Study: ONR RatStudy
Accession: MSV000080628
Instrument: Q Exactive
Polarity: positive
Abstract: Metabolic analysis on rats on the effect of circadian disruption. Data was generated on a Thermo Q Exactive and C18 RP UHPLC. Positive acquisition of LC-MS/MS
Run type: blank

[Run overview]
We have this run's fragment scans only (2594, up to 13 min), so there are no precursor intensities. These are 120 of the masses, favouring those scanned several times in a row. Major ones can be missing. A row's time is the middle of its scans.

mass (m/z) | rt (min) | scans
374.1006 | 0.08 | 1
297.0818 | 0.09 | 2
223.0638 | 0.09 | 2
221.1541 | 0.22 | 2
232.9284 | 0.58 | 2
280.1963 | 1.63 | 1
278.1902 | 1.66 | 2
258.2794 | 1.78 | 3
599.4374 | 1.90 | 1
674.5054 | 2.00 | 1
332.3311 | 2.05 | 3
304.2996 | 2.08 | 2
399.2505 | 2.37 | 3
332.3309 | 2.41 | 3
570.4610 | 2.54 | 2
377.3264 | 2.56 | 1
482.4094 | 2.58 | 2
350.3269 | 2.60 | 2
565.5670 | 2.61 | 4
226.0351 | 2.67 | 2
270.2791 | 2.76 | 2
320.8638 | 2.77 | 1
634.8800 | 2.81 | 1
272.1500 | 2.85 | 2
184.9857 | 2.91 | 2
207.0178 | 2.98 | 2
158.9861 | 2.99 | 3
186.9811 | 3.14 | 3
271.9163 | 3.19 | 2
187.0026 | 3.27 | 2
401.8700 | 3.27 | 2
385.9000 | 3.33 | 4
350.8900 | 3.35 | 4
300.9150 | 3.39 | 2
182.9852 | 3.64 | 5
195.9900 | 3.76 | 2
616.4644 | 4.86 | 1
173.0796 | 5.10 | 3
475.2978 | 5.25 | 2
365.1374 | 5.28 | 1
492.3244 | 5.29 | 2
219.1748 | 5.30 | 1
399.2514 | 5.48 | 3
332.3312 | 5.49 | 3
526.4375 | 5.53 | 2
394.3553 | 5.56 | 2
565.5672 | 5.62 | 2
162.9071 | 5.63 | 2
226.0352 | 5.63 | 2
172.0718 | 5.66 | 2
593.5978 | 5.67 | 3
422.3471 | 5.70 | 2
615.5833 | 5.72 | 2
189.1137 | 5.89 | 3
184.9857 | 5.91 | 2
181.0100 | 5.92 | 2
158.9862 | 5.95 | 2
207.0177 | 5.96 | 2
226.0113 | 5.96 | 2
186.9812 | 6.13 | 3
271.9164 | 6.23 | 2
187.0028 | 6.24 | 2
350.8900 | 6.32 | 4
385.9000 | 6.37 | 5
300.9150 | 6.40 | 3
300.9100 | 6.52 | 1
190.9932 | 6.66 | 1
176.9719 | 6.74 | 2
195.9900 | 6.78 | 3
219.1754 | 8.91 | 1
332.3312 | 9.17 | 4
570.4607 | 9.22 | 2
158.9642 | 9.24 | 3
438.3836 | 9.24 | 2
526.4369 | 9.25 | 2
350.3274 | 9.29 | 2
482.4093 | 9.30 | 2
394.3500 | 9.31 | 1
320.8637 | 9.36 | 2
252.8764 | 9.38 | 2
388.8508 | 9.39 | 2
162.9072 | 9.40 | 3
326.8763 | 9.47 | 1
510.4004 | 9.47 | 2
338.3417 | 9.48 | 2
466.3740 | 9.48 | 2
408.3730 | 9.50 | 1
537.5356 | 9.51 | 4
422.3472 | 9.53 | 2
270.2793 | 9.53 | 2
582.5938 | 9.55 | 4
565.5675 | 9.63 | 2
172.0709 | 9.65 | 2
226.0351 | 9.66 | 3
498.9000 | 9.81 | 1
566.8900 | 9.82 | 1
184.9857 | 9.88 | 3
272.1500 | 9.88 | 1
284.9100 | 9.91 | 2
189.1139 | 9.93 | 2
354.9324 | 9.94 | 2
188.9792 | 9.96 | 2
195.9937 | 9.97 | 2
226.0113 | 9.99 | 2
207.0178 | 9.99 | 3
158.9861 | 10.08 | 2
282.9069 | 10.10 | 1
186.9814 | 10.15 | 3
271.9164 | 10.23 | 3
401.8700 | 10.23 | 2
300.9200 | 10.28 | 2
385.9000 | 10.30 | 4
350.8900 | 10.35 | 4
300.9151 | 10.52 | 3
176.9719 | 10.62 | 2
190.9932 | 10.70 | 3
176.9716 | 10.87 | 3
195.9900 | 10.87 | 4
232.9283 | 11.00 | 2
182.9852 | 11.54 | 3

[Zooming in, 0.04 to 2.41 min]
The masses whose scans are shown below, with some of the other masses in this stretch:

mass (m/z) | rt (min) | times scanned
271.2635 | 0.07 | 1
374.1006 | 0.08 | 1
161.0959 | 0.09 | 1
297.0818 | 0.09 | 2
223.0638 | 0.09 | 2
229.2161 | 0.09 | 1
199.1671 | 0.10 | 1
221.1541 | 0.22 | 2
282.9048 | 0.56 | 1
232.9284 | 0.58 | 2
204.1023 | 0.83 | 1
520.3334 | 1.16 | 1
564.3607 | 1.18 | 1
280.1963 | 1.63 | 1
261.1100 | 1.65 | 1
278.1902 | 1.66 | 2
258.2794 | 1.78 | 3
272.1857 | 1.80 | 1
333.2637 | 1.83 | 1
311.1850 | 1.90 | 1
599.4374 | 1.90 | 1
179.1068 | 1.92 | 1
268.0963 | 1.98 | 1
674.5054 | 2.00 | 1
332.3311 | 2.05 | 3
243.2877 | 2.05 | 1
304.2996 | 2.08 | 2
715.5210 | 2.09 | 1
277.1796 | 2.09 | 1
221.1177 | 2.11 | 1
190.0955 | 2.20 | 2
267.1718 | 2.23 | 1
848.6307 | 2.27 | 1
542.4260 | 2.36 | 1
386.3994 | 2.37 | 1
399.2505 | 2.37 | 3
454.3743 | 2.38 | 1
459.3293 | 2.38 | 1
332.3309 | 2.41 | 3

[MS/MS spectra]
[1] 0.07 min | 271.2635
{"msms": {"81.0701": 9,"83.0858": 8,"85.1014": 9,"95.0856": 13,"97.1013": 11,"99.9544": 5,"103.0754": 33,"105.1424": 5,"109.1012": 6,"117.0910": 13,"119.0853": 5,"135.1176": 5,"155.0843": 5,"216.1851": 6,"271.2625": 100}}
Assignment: Ion C17H35O2+, likely [M+H]+ of C17H34O2; structure open.
Fragment ions: m/z 81.0701 C6H9+; m/z 83.0858 C6H11+; m/z 85.1014 C6H13+; m/z 95.0856 C7H11+; m/z 97.1013 C7H13+; m/z 103.0754 C5H11O2+; m/z 109.1012 C8H13+; m/z 117.0910 C6H13O2+; m/z 135.1176 C10H15+; m/z 271.2625 precursor

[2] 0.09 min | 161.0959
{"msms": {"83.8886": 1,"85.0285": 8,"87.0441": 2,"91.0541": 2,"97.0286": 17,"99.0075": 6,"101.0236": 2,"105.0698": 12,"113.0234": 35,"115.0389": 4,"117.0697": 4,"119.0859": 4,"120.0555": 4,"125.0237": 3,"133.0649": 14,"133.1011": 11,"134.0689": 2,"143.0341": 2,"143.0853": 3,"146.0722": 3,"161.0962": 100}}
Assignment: The ion is C11H13O+.

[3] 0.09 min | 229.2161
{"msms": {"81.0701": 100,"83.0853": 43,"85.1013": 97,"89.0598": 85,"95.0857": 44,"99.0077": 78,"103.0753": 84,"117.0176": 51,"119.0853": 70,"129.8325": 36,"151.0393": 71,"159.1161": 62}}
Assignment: Ion C14H29O2+, likely [M+H]+ of C14H28O2; structure open.
Possible structures for C14H28O2 [M+H]+ (probability): Ethyl dodecanoate, CCCCCCCCCCCC(=O)OCC, p=36%; Myristic acid, CCCCCCCCCCCCCC(=O)O, p=5%; Dodecyl acetate, CCCCCCCCCCCCOC(C)=O, p=5%; none of these, p=54%
Fragment ions: m/z 81.0701 C6H9+; m/z 83.0853 C6H11+; m/z 85.1013 C6H13+; m/z 95.0857 C7H11+; m/z 103.0753 C5H11O2+

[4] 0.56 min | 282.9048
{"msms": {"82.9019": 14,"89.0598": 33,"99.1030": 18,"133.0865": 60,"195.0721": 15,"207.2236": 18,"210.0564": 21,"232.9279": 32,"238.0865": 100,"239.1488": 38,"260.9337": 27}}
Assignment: Unassigned.

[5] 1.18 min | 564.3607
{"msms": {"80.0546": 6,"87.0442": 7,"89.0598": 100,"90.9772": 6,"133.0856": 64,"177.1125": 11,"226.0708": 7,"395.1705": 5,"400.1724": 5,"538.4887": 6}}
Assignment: Likely dodecaethylene glycol, OCCOCCOCCOCCOCCOCCOCCOCCOCCOCCOCCOCCO (C24H50O13, [M+NH4]+).
Possible structures for C24H50O13 [M+NH4]+ (probability): dodecaethylene glycol, OCCOCCOCCOCCOCCOCCOCCOCCOCCOCCOCCOCCO, p=79%; none of these, p=21%
Fragment ions: m/z 87.0442 C4H7O2+; m/z 89.0598 C4H9O2+ (piece *CCOCCO); m/z 133.0856 C6H13O3+ (piece *CCOCCOCCO); m/z 177.1125 C8H17O4+ (piece *CCOCCOCCOCCO); m/z 226.0708 C10H12NO5+

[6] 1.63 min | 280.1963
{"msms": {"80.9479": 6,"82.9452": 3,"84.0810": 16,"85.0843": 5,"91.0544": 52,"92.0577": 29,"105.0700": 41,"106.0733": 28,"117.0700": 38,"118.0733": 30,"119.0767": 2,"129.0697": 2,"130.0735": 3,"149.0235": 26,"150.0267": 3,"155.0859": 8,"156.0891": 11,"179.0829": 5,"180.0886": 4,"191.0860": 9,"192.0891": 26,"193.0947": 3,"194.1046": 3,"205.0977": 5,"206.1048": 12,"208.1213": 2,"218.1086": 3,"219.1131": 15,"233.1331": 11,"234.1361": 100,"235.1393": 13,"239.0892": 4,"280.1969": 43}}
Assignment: No annotation.

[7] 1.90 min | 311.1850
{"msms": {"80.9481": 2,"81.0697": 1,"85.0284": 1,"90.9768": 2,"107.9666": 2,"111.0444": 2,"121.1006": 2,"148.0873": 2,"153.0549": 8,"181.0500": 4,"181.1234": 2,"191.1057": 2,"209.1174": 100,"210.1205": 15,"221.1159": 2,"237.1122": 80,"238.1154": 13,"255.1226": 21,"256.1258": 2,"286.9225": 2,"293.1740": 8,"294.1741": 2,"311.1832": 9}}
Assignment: Best ion formula, uncertain: C17H27O5+.
Fragment ions: m/z 153.0549 C8H9O3+; m/z 181.0500 C9H9O4+; m/z 209.1174 C12H17O3+; m/z 237.1122 C13H17O4+ (C4H10O lost); m/z 255.1226 C13H19O5+ (C4H8 lost); m/z 293.1740 C17H25O4+ (H2O lost); m/z 311.1832 precursor

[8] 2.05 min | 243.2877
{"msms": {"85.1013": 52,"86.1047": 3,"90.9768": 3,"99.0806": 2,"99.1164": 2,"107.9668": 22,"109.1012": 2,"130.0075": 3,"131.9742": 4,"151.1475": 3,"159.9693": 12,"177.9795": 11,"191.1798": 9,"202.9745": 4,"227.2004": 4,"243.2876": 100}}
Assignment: The ion is C16H36N+. What was isolated is the M+1 isotope of that ion.

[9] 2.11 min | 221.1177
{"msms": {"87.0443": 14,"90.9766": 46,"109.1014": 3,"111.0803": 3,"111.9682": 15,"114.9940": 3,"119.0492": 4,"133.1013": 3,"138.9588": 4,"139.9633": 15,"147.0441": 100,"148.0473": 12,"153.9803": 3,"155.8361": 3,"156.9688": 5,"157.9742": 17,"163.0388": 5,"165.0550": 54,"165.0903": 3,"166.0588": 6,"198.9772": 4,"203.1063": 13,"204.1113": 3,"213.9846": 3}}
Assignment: Ion C13H17O3+, likely [M+H]+ of C13H16O3; structure open.
Fragment ions: m/z 87.0443 C4H7O2+; m/z 147.0441 C9H7O2+ (C4H10O lost); m/z 163.0388 C9H7O3+ (C4H10 lost); m/z 165.0550 C9H9O3+ (C4H8 lost); m/z 203.1063 C13H15O2+ (H2O lost)

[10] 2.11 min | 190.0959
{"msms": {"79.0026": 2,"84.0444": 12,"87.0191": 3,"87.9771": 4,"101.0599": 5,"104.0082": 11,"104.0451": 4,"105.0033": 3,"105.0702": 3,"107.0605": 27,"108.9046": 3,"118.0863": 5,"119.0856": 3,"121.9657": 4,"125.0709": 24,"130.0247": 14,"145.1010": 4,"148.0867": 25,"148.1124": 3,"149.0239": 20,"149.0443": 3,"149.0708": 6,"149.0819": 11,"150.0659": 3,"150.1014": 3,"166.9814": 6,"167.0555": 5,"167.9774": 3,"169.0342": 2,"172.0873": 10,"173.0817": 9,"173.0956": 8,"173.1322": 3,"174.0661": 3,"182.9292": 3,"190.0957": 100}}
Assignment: No annotation.

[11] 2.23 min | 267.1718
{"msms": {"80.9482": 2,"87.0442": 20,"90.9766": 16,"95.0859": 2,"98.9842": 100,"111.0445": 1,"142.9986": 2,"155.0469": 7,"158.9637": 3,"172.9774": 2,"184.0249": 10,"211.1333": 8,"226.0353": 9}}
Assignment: Likely Tributyl phosphate, CCCCOP(=O)(OCCCC)OCCCC or a close isomer (C12H27O4P, [M+H]+).
Possible structures for C12H27O4P [M+H]+ (probability): Tributyl phosphate, CCCCOP(=O)(OCCCC)OCCCC, p=46%; none of these, p=54%
Fragment ions: m/z 98.9842 H4O4P+; m/z 155.0469 C4H12O4P+

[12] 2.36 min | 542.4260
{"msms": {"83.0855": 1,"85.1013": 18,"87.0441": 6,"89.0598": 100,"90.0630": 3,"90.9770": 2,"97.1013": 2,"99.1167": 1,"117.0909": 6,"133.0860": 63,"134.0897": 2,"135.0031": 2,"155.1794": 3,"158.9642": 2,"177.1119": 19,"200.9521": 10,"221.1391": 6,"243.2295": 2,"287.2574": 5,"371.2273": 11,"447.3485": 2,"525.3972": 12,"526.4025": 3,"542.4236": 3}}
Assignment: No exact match. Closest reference: Polidocanol, CCCCCCCCCCCCOCCOCCOCCOCCOCCOCCOCCOCCOCCO ([M+NH4]+ 600.4681), shifted by -58.0419 (-C3H6O). Ion C27H60NO9+, neutral C27H56O9. The link is tentative.
Fragment ions: m/z 83.0855 C6H11+; m/z 85.1013 C6H13+; m/z 87.0441 C4H7O2+; m/z 89.0598 C4H9O2+; m/z 97.1013 C7H13+; m/z 99.1167 C7H15+; m/z 117.0909 C6H13O2+; m/z 133.0860 C6H13O3+; m/z 155.1794 C11H23+; m/z 177.1119 C8H17O4+; m/z 221.1391 C10H21O5+; m/z 371.2273 C16H35O9+; m/z 525.3972 C27H57O9+ (NH3 lost); m/z 542.4236 precursor

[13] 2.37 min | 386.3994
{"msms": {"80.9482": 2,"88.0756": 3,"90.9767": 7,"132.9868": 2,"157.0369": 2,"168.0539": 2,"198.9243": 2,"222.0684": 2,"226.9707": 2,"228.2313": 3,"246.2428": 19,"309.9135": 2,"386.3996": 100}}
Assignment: The ion is C24H52NO2+. A better scan would help confirm this.
Fragment ions: m/z 88.0756 C4H10NO+; m/z 228.2313 C14H30NO+; m/z 246.2428 C14H32NO2+; m/z 386.3996 precursor

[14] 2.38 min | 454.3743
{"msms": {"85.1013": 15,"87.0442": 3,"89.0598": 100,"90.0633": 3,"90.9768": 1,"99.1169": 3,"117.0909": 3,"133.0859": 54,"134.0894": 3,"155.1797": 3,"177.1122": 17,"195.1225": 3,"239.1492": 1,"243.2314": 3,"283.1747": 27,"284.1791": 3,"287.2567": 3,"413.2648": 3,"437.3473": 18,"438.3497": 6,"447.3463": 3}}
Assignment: Ion C23H52NO7+, likely [M+NH4]+ of C23H48O7; structure open.
Possible structures for C23H48O7 [M+NH4]+ (probability): CCCCCCCCCCCOCCOCCOCCOCCOCCOCCO, p=13%; CCCCCCCCCC(C)OCCOCCOCCOCCOCCOCCO (in silico), p=11%; CCCCCCC(CCCC)OCCOCCOCCOCCOCCOCCO, p=3%; CCCCCCCCC(CC)OCCOCCOCCOCCOCCOCCO (in silico), p=3%; none of these, p=70%
Fragment ions: m/z 85.1013 C6H13+; m/z 89.0598 C4H9O2+; m/z 133.0859 C6H13O3+; m/z 177.1122 C8H17O4+; m/z 283.1747 C12H27O7+; m/z 437.3473 C23H49O7+ (NH3 lost)

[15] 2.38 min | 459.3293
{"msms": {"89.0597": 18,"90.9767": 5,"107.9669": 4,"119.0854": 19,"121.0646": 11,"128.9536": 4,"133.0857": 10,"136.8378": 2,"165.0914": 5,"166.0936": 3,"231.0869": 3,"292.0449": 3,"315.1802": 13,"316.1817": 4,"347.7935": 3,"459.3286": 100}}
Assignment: Elutes with scan 14, and together they fit one molecule, C23H48O7, as [M+NH4]+ there and [M+Na]+ here. Tentatively CCCCCCCCCCCOCCOCCOCCOCCOCCOCCO or a related isomer (C23H48O7, [M+Na]+). Class: Organooxygen compounds. Another ion of the same compound would help confirm this.
Fragment ions: m/z 89.0597 C4H9O2+; m/z 119.0854 C9H11+; m/z 121.0646 C8H9O+; m/z 133.0857 C6H13O3+; m/z 165.0914 C10H13O2+; m/z 459.3286 precursor

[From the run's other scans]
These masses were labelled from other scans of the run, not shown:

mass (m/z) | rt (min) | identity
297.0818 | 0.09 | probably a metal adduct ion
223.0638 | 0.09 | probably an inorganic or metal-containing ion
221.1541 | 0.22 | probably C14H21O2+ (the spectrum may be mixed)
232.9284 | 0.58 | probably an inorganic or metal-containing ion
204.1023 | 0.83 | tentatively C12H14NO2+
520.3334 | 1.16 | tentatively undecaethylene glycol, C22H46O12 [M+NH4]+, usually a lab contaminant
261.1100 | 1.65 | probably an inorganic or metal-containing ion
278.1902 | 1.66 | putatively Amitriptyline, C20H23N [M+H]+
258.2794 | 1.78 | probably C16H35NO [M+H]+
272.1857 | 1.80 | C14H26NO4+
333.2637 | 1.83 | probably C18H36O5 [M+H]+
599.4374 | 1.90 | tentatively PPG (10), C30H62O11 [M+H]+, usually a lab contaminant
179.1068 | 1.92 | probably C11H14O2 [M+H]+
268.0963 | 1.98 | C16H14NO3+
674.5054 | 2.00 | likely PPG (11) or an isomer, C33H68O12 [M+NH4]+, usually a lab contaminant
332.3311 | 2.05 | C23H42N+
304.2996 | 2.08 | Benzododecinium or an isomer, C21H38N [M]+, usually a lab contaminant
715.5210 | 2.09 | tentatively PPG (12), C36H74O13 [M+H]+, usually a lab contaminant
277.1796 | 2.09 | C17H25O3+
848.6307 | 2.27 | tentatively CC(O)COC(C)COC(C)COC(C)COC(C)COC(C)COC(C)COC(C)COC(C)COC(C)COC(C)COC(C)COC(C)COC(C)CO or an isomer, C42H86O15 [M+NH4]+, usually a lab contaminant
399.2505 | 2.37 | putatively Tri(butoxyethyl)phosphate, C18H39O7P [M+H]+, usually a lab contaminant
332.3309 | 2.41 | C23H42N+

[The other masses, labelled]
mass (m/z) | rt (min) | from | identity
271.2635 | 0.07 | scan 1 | probably C17H34O2 [M+H]+
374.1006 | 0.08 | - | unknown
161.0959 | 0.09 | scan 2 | probably C11H13O+
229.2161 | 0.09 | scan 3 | probably C14H28O2 [M+H]+
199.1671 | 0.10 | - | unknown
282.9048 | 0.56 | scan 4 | unknown
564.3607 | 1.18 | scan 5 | likely dodecaethylene glycol, C24H50O13 [M+NH4]+, usually a lab contaminant
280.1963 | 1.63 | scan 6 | unknown
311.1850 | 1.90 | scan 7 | tentatively C17H27O5+
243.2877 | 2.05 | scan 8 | perhaps an isotope peak of C16H36N+
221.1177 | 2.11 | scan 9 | probably C13H16O3 [M+H]+
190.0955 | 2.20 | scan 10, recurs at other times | unknown (perhaps background, or a peak's tail)
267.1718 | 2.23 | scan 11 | likely Tributyl phosphate or an isomer, C12H27O4P [M+H]+, usually a lab contaminant
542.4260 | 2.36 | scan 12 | probably C27H56O9 [M+NH4]+
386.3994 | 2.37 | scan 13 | probably C24H52NO2+
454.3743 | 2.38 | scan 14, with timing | probably [M+NH4]+ of the molecule that gives 459.3293 (tentatively CCCCCCCCCCCOCCOCCOCCOCCOCCOCCO or an isomer), usually a lab contaminant
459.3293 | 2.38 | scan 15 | tentatively CCCCCCCCCCCOCCOCCOCCOCCOCCOCCO or an isomer, C23H48O7 [M+Na]+, usually a lab contaminant

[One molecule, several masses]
- At 2.38 min, 2 masses probably come from one molecule, tentatively CCCCCCCCCCCOCCOCCOCCOCCOCCOCCO or an isomer (C23H48O7), usually a lab contaminant: 459.3293 [M+Na]+ and 454.3743 [M+NH4]+.